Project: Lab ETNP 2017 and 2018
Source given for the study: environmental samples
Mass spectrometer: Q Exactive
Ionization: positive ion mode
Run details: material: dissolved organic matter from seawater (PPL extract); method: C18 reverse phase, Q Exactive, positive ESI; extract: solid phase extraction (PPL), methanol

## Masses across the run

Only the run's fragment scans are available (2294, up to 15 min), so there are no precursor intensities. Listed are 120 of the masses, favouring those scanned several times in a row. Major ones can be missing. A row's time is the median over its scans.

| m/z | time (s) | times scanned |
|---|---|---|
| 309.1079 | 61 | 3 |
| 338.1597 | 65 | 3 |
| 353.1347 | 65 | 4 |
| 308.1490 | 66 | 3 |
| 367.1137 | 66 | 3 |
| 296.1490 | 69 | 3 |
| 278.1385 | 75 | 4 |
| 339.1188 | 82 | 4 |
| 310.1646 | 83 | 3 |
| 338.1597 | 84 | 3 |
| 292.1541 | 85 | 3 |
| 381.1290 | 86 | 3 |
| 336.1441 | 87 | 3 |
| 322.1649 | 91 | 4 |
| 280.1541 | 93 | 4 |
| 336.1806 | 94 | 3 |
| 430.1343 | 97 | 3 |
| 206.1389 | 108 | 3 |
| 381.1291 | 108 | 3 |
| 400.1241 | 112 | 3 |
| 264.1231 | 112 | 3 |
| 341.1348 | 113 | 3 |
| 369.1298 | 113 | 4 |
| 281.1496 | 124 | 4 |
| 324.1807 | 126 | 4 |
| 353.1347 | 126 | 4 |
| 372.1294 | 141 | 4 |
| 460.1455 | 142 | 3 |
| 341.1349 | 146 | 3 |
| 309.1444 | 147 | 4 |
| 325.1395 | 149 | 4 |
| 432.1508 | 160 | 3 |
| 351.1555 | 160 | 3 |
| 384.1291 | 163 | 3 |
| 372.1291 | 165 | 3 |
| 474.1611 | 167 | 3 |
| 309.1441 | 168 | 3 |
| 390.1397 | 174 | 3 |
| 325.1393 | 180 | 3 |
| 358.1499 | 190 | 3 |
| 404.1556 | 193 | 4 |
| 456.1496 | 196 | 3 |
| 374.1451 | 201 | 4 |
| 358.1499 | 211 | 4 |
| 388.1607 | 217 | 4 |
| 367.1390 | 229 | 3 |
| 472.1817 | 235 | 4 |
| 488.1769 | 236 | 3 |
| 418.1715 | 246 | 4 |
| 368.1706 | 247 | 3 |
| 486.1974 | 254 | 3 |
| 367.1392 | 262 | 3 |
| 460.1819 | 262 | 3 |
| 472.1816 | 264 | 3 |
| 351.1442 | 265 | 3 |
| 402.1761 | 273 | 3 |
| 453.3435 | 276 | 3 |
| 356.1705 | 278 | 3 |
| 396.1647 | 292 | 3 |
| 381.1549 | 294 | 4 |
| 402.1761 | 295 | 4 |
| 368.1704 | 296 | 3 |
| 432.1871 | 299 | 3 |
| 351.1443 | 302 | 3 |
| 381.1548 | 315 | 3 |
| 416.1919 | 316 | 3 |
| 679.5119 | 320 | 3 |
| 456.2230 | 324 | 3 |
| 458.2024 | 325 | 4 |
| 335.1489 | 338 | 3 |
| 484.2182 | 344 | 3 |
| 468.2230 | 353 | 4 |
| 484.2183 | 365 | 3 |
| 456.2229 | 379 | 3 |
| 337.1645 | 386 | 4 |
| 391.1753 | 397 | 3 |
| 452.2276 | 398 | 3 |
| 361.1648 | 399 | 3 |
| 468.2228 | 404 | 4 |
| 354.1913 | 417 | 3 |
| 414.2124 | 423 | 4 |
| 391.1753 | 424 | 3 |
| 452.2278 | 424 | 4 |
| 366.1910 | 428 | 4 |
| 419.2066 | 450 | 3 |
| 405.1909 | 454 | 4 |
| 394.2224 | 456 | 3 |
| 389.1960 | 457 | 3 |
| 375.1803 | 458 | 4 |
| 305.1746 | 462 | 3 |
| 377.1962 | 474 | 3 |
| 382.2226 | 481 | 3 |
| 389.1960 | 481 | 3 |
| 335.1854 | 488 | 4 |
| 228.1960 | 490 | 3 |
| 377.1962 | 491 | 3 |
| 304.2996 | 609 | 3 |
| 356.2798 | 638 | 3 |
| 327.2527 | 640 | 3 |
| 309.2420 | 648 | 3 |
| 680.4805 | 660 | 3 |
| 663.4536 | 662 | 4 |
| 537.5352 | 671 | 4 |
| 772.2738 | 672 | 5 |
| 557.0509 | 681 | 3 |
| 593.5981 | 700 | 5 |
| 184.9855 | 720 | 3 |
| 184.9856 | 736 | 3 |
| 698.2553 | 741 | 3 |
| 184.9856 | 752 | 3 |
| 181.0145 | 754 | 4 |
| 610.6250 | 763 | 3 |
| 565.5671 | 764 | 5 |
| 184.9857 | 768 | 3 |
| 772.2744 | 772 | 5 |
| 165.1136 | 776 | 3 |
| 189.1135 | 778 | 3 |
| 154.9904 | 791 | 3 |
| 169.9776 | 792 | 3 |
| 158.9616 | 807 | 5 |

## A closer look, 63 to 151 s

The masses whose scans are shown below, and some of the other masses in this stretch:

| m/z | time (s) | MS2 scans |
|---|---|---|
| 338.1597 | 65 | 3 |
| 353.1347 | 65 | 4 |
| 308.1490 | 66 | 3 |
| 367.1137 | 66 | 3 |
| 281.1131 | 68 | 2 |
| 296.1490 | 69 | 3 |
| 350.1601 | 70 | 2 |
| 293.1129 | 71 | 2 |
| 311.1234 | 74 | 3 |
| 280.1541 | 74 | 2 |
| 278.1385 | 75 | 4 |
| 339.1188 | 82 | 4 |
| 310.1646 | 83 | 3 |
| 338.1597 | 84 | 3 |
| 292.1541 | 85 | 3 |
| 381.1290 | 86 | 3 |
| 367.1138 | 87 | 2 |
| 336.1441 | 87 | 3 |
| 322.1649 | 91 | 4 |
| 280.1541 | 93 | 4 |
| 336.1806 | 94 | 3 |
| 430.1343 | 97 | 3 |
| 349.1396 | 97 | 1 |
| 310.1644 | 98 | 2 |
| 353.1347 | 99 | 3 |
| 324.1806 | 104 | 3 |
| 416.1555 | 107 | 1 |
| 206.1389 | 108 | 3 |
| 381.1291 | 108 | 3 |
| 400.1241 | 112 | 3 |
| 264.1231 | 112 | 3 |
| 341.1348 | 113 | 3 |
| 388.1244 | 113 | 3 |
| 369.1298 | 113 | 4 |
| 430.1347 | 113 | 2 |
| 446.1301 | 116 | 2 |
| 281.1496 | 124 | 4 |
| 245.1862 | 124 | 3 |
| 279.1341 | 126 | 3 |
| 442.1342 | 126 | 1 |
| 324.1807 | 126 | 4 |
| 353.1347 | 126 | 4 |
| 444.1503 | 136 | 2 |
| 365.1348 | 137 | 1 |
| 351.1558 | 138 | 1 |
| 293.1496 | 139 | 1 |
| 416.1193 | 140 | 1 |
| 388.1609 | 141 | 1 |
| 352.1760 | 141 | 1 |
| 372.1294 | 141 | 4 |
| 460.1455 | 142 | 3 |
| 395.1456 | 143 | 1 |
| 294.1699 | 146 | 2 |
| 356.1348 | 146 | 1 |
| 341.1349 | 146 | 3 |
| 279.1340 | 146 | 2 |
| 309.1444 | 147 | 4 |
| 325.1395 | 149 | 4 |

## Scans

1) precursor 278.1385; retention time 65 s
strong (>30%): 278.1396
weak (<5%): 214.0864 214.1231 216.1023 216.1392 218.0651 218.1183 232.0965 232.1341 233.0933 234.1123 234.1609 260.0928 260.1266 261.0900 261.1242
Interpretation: Ion formula C15H20NO4+; adduct and structure open. A better scan would help confirm this.

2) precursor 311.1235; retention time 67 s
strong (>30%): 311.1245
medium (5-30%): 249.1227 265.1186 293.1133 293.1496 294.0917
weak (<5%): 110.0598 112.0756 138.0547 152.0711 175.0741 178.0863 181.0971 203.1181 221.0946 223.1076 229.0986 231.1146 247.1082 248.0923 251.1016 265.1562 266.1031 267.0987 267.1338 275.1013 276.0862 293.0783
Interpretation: C14H19N2O6+; most likely C14H18N2O6 as [M+H]+. No structure assigned.
Assigned peaks:
  311.1245: C14H19N2O6+ precursor
  293.1133: C14H17N2O5+ loss of H2O
  276.0862: C14H14NO5+ loss of H2O + NH3
  267.1338: C13H19N2O4+ loss of CO2
  267.0987: C12H15N2O5+ loss of C2H4O
  266.1031: C13H16NO5+ loss of CH3NO
  265.1186: C13H17N2O4+ loss of CH2O2
  251.1016: C12H15N2O4+ loss of C2H4O2
  249.1227: C13H17N2O3+ loss of CH2O3
  248.0923: C13H14NO4+ loss of CH5NO2
  247.1082: C13H15N2O3+ loss of CH2O2 + H2O
  223.1076: C11H15N2O3+ loss of C3H4O3
  203.1181: C12H15N2O+
  181.0971: C9H13N2O2+
  178.0863: C10H12NO2+
  152.0711: C8H10NO2+
  138.0547: C7H8NO2+
  112.0756: C6H10NO+
  110.0598: C6H8NO+

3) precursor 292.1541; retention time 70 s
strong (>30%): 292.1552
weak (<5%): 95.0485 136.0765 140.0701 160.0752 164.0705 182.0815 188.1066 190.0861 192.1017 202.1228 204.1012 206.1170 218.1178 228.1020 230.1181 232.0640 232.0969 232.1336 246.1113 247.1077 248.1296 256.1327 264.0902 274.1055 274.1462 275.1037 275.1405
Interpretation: Ion formula C16H22NO4+; adduct and structure open.

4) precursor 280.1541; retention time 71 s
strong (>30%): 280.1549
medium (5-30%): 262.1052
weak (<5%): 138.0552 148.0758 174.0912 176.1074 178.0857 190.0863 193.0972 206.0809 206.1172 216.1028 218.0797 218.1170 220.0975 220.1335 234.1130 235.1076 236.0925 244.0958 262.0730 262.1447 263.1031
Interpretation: Ion formula C15H22NO4+; adduct and structure open.
Assigned peaks:
  280.1549: C15H22NO4+ precursor
  262.1447: C15H20NO3+ loss of H2O
  236.0925: C12H14NO4+ loss of C3H8
  234.1130: C13H16NO3+ loss of C2H6O
  220.1335: C13H18NO2+ loss of C2H4O2
  220.0975: C12H14NO3+ loss of C3H8O
  218.1170: C13H16NO2+ loss of C2H6O2
  216.1028: C13H14NO2+
  206.1172: C12H16NO2+ loss of C3H6O2
  206.0809: C11H12NO3+ loss of C4H10O
  190.0863: C11H12NO2+ loss of C4H10O2
  178.0857: C10H12NO2+
  176.1074: C11H14NO+
  174.0912: C11H12NO+
  148.0758: C9H10NO+
  138.0552: C7H8NO2+

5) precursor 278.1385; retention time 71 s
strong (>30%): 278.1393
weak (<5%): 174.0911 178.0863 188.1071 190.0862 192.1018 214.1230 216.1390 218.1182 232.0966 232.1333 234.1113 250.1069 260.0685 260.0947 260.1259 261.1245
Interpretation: C15H20NO4+; most likely C15H19NO4 as [M+H]+. No structure assigned.
Assigned peaks:
  278.1393: C15H20NO4+ precursor
  250.1069: C13H16NO4+ loss of C2H4
  232.1333: C14H18NO2+ loss of CH2O2
  232.0966: C13H14NO3+ loss of C2H6O
  218.1182: C13H16NO2+ loss of C2H4O2
  216.1390: C14H18NO+ loss of CH2O3
  214.1230: C14H16NO+ loss of CH2O2 + H2O
  192.1018: C11H14NO2+ loss of C4H6O2
  190.0862: C11H12NO2+ loss of C4H8O2
  188.1071: C12H14NO+ loss of C3H6O3
  178.0863: C10H12NO2+
  174.0911: C11H12NO+

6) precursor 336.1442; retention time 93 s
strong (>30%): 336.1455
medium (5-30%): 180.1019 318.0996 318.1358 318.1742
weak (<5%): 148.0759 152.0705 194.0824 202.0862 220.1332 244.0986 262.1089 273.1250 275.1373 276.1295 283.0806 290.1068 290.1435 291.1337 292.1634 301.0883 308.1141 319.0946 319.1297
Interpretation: Tentative formulas, best first: C17H22NO6+ 0.64. If right, neutral C17H21NO6, [M+H]+. Assuming C17H22NO6+: assigned ions: 308.1141 C15H18NO6+, 220.1332 C13H18NO2+, 202.0862 C12H12NO2+, 180.1019 C10H14NO2+, 152.0705 C8H10NO2+, 148.0759 C9H10NO+. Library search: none.

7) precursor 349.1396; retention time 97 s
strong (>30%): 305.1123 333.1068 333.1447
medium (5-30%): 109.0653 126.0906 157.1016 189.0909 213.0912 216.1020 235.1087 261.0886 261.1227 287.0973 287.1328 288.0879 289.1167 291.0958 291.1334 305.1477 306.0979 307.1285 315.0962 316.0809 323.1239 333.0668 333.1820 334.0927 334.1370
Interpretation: Best ion formula, uncertain: C17H21N2O6+. This ion alone may not settle the call.

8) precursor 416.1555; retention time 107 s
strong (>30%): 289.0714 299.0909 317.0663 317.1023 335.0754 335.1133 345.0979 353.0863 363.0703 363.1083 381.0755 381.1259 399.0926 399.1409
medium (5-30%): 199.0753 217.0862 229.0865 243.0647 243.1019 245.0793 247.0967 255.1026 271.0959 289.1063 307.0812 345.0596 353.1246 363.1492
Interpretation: C18H26NO10+; most likely C18H22O10 as [M+NH4]+. No structure assigned.
Assigned peaks:
  363.1083: C18H19O8+ loss of 2 H2O + NH3
  353.1246: C17H21O8+ loss of CH5NO2
  353.0863: C16H17O9+
  345.0979: C18H17O7+
  335.1133: C17H19O7+
  335.0754: C16H15O8+
  317.1023: C17H17O6+
  317.0663: C16H13O7+
  307.0812: C15H15O7+
  299.0909: C17H15O5+
  289.1063: C16H17O5+
  289.0714: C15H13O6+
  271.0959: C16H15O4+
  255.1026: C16H15O3+
  247.0967: C14H15O4+
  243.1019: C15H15O3+
  217.0862: C13H13O3+
  199.0753: C13H11O2+

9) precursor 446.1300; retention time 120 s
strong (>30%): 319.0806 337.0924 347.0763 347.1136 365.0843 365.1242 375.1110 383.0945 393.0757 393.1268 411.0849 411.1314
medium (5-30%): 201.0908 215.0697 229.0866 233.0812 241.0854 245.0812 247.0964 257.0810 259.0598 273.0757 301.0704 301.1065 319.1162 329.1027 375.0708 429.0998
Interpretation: Best ion formula, uncertain: C18H24NO12+.

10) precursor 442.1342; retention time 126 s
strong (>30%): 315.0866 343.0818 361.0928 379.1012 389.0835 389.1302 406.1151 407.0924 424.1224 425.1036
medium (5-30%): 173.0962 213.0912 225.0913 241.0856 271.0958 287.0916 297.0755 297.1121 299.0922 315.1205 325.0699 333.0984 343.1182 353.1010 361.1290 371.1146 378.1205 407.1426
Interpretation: Precursor loses H2O to 424.1224. No confident formula. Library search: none.

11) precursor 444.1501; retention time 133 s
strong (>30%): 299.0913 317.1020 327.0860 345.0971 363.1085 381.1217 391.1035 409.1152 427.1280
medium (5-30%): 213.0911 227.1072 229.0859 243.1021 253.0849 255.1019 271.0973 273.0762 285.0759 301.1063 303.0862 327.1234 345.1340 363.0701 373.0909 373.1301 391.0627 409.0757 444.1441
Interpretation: C19H26NO11+; most likely C19H22O11 as [M+NH4]+. No structure assigned.
Assigned peaks:
  391.1035: C19H19O9+ loss of 2 H2O + NH3
  373.0909: C19H17O8+
  363.1085: C18H19O8+
  363.0701: C17H15O9+
  345.0971: C18H17O7+
  327.0860: C18H15O6+
  317.1020: C17H17O6+
  303.0862: C16H15O6+
  301.1063: C17H17O5+
  299.0913: C17H15O5+
  285.0759: C16H13O5+
  271.0973: C16H15O4+
  255.1019: C16H15O3+
  253.0849: C16H13O3+
  243.1021: C15H15O3+
  229.0859: C14H13O3+
  227.1072: C15H15O2+
  213.0911: C14H13O2+

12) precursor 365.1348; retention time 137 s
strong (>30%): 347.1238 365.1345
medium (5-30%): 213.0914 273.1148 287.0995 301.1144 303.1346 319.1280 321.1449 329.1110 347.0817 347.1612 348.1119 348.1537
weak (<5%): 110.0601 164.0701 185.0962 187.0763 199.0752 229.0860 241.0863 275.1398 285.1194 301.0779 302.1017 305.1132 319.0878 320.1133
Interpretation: Best ion formula, uncertain: C17H21N2O7+.
Assigned peaks:
  365.1345: C17H21N2O7+ precursor
  347.1238: C17H19N2O6+ loss of H2O
  321.1449: C16H21N2O5+ loss of CO2
  320.1133: C16H18NO6+ loss of CH3NO
  319.1280: C16H19N2O5+ loss of CH2O2
  305.1132: C15H17N2O5+ loss of C2H4O2
  303.1346: C16H19N2O4+ loss of CH2O3
  302.1017: C16H16NO5+ loss of CH5NO2
  301.1144: C13H19NO7+•
  287.0995: C12H17NO7+•
  275.1398: C15H19N2O3+ loss of C2H2O4
  241.0863: C15H13O3+
  229.0860: C14H13O3+
  213.0914: C14H13O2+
  199.0752: C13H11O2+
  187.0763: C12H11O2+
  185.0962: C13H13O+
  164.0701: C9H10NO2+
  110.0601: C6H8NO+

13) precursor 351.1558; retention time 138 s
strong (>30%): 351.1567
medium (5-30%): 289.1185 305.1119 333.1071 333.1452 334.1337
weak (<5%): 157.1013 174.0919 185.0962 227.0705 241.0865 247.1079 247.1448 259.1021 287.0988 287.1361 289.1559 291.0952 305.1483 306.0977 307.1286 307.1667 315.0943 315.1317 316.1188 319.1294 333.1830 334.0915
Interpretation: Best ion formula, uncertain: C17H23N2O6+. A better scan would help confirm this.

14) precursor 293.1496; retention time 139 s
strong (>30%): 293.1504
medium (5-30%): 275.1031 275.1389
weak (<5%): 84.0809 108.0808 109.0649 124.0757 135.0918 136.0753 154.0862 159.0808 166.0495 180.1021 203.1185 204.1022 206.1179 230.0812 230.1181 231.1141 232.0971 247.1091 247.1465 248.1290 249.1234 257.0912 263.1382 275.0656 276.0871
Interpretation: Best ion formula, uncertain: C15H21N2O4+.
Assigned peaks:
  293.1504: C15H21N2O4+ precursor
  275.1389: C15H19N2O3+ loss of H2O
  263.1382: C14H19N2O3+ loss of CH2O
  249.1234: C13H17N2O3+ loss of C2H4O
  248.1290: C14H18NO3+ loss of CH3NO
  232.0971: C13H14NO3+ loss of C2H7NO
  230.1181: C14H16NO2+ loss of CH5NO2
  230.0812: C13H12NO3+
  206.1179: C12H16NO2+ loss of C3H5NO2
  204.1022: C12H14NO2+ loss of C3H7NO2
  203.1185: C12H15N2O+ loss of C3H6O3
  180.1021: C10H14NO2+
  166.0495: C8H8NO3+
  159.0808: C11H11O+
  154.0862: C8H12NO2+
  136.0753: C8H10NO+
  135.0918: C8H11N2+
  124.0757: C7H10NO+
  109.0649: C7H9O+
  108.0808: C7H10N+
  84.0809: C5H10N+

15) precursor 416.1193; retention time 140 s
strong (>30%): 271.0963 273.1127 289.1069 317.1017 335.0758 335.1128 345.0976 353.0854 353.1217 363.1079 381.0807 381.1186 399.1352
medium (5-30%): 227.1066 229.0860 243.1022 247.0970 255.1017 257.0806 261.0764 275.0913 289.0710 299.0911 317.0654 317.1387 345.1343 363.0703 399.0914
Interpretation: C17H22NO11+; most likely C17H18O11 as [M+NH4]+. No structure assigned.
Assigned peaks:
  399.0914: C17H19O11+ loss of NH3
  381.0807: C17H17O10+ loss of H2O + NH3
  363.0703: C17H15O9+ loss of 2 H2O + NH3
  353.0854: C16H17O9+ loss of CH5NO2
  335.0758: C16H15O8+
  317.0654: C16H13O7+
  289.1069: C16H17O5+
  289.0710: C15H13O6+
  275.0913: C15H15O5+
  273.1127: C16H17O4+
  271.0963: C16H15O4+
  261.0764: C14H13O5+
  257.0806: C15H13O4+
  255.1017: C16H15O3+
  247.0970: C14H15O4+
  243.1022: C15H15O3+
  229.0860: C14H13O3+
  227.1066: C15H15O2+

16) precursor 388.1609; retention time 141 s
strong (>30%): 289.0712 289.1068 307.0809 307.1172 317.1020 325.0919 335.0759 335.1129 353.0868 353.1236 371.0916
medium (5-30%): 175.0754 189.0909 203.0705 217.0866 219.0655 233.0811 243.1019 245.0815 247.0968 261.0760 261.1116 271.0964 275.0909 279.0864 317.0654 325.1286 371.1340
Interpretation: C17H26NO9+; most likely C17H22O9 as [M+NH4]+. No structure assigned.
Assigned peaks:
  371.1340: C17H23O9+ loss of NH3
  353.1236: C17H21O8+ loss of H2O + NH3
  335.1129: C17H19O7+ loss of 2 H2O + NH3
  325.1286: C16H21O7+ loss of CH5NO2
  325.0919: C15H17O8+
  317.1020: C17H17O6+
  307.1172: C16H19O6+
  307.0809: C15H15O7+
  289.1068: C16H17O5+
  289.0712: C15H13O6+
  279.0864: C14H15O6+
  275.0909: C15H15O5+
  271.0964: C16H15O4+
  261.1116: C15H17O4+
  261.0760: C14H13O5+
  247.0968: C14H15O4+
  245.0815: C14H13O4+
  243.1019: C15H15O3+
  203.0705: C12H11O3+
  189.0909: C12H13O2+
  175.0754: C11H11O2+

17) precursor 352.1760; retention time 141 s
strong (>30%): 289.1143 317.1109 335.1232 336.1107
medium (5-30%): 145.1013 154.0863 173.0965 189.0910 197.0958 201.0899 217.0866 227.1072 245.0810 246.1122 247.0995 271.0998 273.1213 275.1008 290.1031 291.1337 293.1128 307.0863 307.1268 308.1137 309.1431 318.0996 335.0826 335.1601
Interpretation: By mass alone: 154.0863 C8H12NO2+, 145.1013 C11H13+. No confident formula. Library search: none.

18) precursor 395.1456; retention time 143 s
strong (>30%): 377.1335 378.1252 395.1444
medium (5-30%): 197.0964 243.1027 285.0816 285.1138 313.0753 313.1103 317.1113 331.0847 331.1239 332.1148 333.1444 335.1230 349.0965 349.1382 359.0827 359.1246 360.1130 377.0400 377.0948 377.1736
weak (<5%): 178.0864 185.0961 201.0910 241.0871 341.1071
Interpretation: Best ion formula, uncertain: C18H23N2O8+. A better scan would help confirm this.

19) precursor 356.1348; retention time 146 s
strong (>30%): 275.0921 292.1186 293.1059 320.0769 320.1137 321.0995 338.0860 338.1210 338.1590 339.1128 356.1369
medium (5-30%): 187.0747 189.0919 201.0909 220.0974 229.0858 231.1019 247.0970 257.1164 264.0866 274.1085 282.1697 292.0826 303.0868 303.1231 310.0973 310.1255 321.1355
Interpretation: Best ion formula, uncertain: C16H22NO8+.
Assigned peaks:
  356.1369: C16H22NO8+ precursor
  320.1137: C16H18NO6+ loss of 2 H2O
  303.0868: C16H15O6+ loss of 2 H2O + NH3
  292.1186: C15H18NO5+ loss of CH2O2 + H2O
  292.0826: C14H14NO6+
  275.0921: C15H15O5+
  274.1085: C15H16NO4+
  264.0866: C13H14NO5+ loss of C3H8O3
  247.0970: C14H15O4+
  231.1019: C14H15O3+
  229.0858: C14H13O3+
  220.0974: C12H14NO3+
  201.0909: C13H13O2+
  189.0919: C12H13O2+
  187.0747: C12H11O2+

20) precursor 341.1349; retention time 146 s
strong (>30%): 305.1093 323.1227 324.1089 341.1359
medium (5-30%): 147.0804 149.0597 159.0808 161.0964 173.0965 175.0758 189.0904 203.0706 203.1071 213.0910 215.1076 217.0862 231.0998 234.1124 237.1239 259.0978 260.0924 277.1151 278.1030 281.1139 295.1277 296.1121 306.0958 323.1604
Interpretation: Best ion formula, uncertain: C15H21N2O7+. Class: Carboxylic acids and derivatives. A better scan would help confirm this.
Assigned peaks:
  341.1359: C15H21N2O7+ precursor
  324.1089: C15H18NO7+ loss of NH3
  323.1227: C15H19N2O6+ loss of H2O
  296.1121: C14H18NO6+ loss of CH3NO
  295.1277: C14H19N2O5+ loss of CH2O2
  281.1139: C13H17N2O5+ loss of C2H4O2
  278.1030: C14H16NO5+ loss of CH5NO2
  260.0924: C14H14NO4+
  237.1239: C12H17N2O3+
  234.1124: C13H16NO3+
  217.0862: C13H13O3+
  215.1076: C14H15O2+
  213.0910: C14H13O2+
  203.1071: C13H15O2+
  203.0706: C12H11O3+
  189.0904: C12H13O2+
  175.0758: C11H11O2+
  173.0965: C12H13O+
  161.0964: C11H13O+
  159.0808: C11H11O+
  149.0597: C9H9O2+
  147.0804: C10H11O+

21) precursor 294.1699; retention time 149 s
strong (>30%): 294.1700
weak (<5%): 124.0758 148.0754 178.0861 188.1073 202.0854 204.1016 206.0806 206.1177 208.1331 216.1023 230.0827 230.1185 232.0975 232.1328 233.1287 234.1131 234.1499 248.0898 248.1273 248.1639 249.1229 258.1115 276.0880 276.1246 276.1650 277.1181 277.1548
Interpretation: Best ion formula, uncertain: C16H24NO4+.

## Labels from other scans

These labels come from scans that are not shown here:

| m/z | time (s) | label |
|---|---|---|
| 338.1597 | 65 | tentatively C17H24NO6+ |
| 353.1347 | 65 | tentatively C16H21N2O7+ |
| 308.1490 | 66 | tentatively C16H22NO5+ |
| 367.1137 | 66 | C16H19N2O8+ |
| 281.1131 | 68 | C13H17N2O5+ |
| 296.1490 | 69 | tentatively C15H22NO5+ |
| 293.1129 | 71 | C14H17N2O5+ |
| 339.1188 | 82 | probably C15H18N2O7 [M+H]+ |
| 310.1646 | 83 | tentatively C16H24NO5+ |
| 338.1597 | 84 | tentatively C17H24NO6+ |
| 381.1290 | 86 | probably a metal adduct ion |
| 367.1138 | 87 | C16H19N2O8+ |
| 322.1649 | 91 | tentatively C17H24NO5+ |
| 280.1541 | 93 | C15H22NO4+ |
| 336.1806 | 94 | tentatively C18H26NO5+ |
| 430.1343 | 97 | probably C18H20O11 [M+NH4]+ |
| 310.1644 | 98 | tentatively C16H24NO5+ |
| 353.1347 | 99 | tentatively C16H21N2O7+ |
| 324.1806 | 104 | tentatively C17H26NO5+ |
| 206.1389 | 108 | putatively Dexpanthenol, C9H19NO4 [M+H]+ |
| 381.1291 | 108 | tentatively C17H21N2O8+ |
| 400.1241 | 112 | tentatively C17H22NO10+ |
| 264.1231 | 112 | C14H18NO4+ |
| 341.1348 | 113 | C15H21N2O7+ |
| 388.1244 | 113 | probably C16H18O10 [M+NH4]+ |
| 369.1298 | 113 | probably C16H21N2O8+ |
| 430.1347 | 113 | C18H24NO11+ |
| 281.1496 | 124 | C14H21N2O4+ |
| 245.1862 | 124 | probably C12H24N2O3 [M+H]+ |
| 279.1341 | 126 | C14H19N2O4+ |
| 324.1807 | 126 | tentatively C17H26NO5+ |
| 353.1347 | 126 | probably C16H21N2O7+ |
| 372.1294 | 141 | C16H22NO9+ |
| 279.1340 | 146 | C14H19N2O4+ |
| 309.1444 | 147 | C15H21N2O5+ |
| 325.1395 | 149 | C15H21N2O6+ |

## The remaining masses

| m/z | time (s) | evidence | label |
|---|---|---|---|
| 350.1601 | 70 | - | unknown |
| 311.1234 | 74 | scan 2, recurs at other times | probably C14H18N2O6 [M+H]+ (perhaps background, or a peak's tail) |
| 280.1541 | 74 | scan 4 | C15H22NO4+ |
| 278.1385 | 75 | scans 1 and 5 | probably C15H19NO4 [M+H]+ |
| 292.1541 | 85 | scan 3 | probably C16H22NO4+ |
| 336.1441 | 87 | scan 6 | unknown |
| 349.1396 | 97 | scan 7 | tentatively C17H21N2O6+ |
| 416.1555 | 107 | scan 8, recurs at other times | probably C18H22O10 [M+NH4]+ (perhaps background, or a peak's tail) |
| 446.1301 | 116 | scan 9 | tentatively C18H24NO12+ |
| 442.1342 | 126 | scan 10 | unknown |
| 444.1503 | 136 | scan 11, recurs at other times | probably C19H22O11 [M+NH4]+ (perhaps background, or a peak's tail) |
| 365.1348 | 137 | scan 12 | tentatively C17H21N2O7+ |
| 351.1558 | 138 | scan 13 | tentatively C17H23N2O6+ |
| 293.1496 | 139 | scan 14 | tentatively C15H21N2O4+ |
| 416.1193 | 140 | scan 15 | probably C17H18O11 [M+NH4]+ |
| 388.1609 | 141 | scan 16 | probably C17H22O9 [M+NH4]+ |
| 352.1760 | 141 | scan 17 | unknown |
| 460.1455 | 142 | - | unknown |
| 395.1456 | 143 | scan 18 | tentatively C18H23N2O8+ |
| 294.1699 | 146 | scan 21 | tentatively C16H24NO4+ |
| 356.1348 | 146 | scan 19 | tentatively C16H22NO8+ |
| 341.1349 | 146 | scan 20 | tentatively C15H21N2O7+ |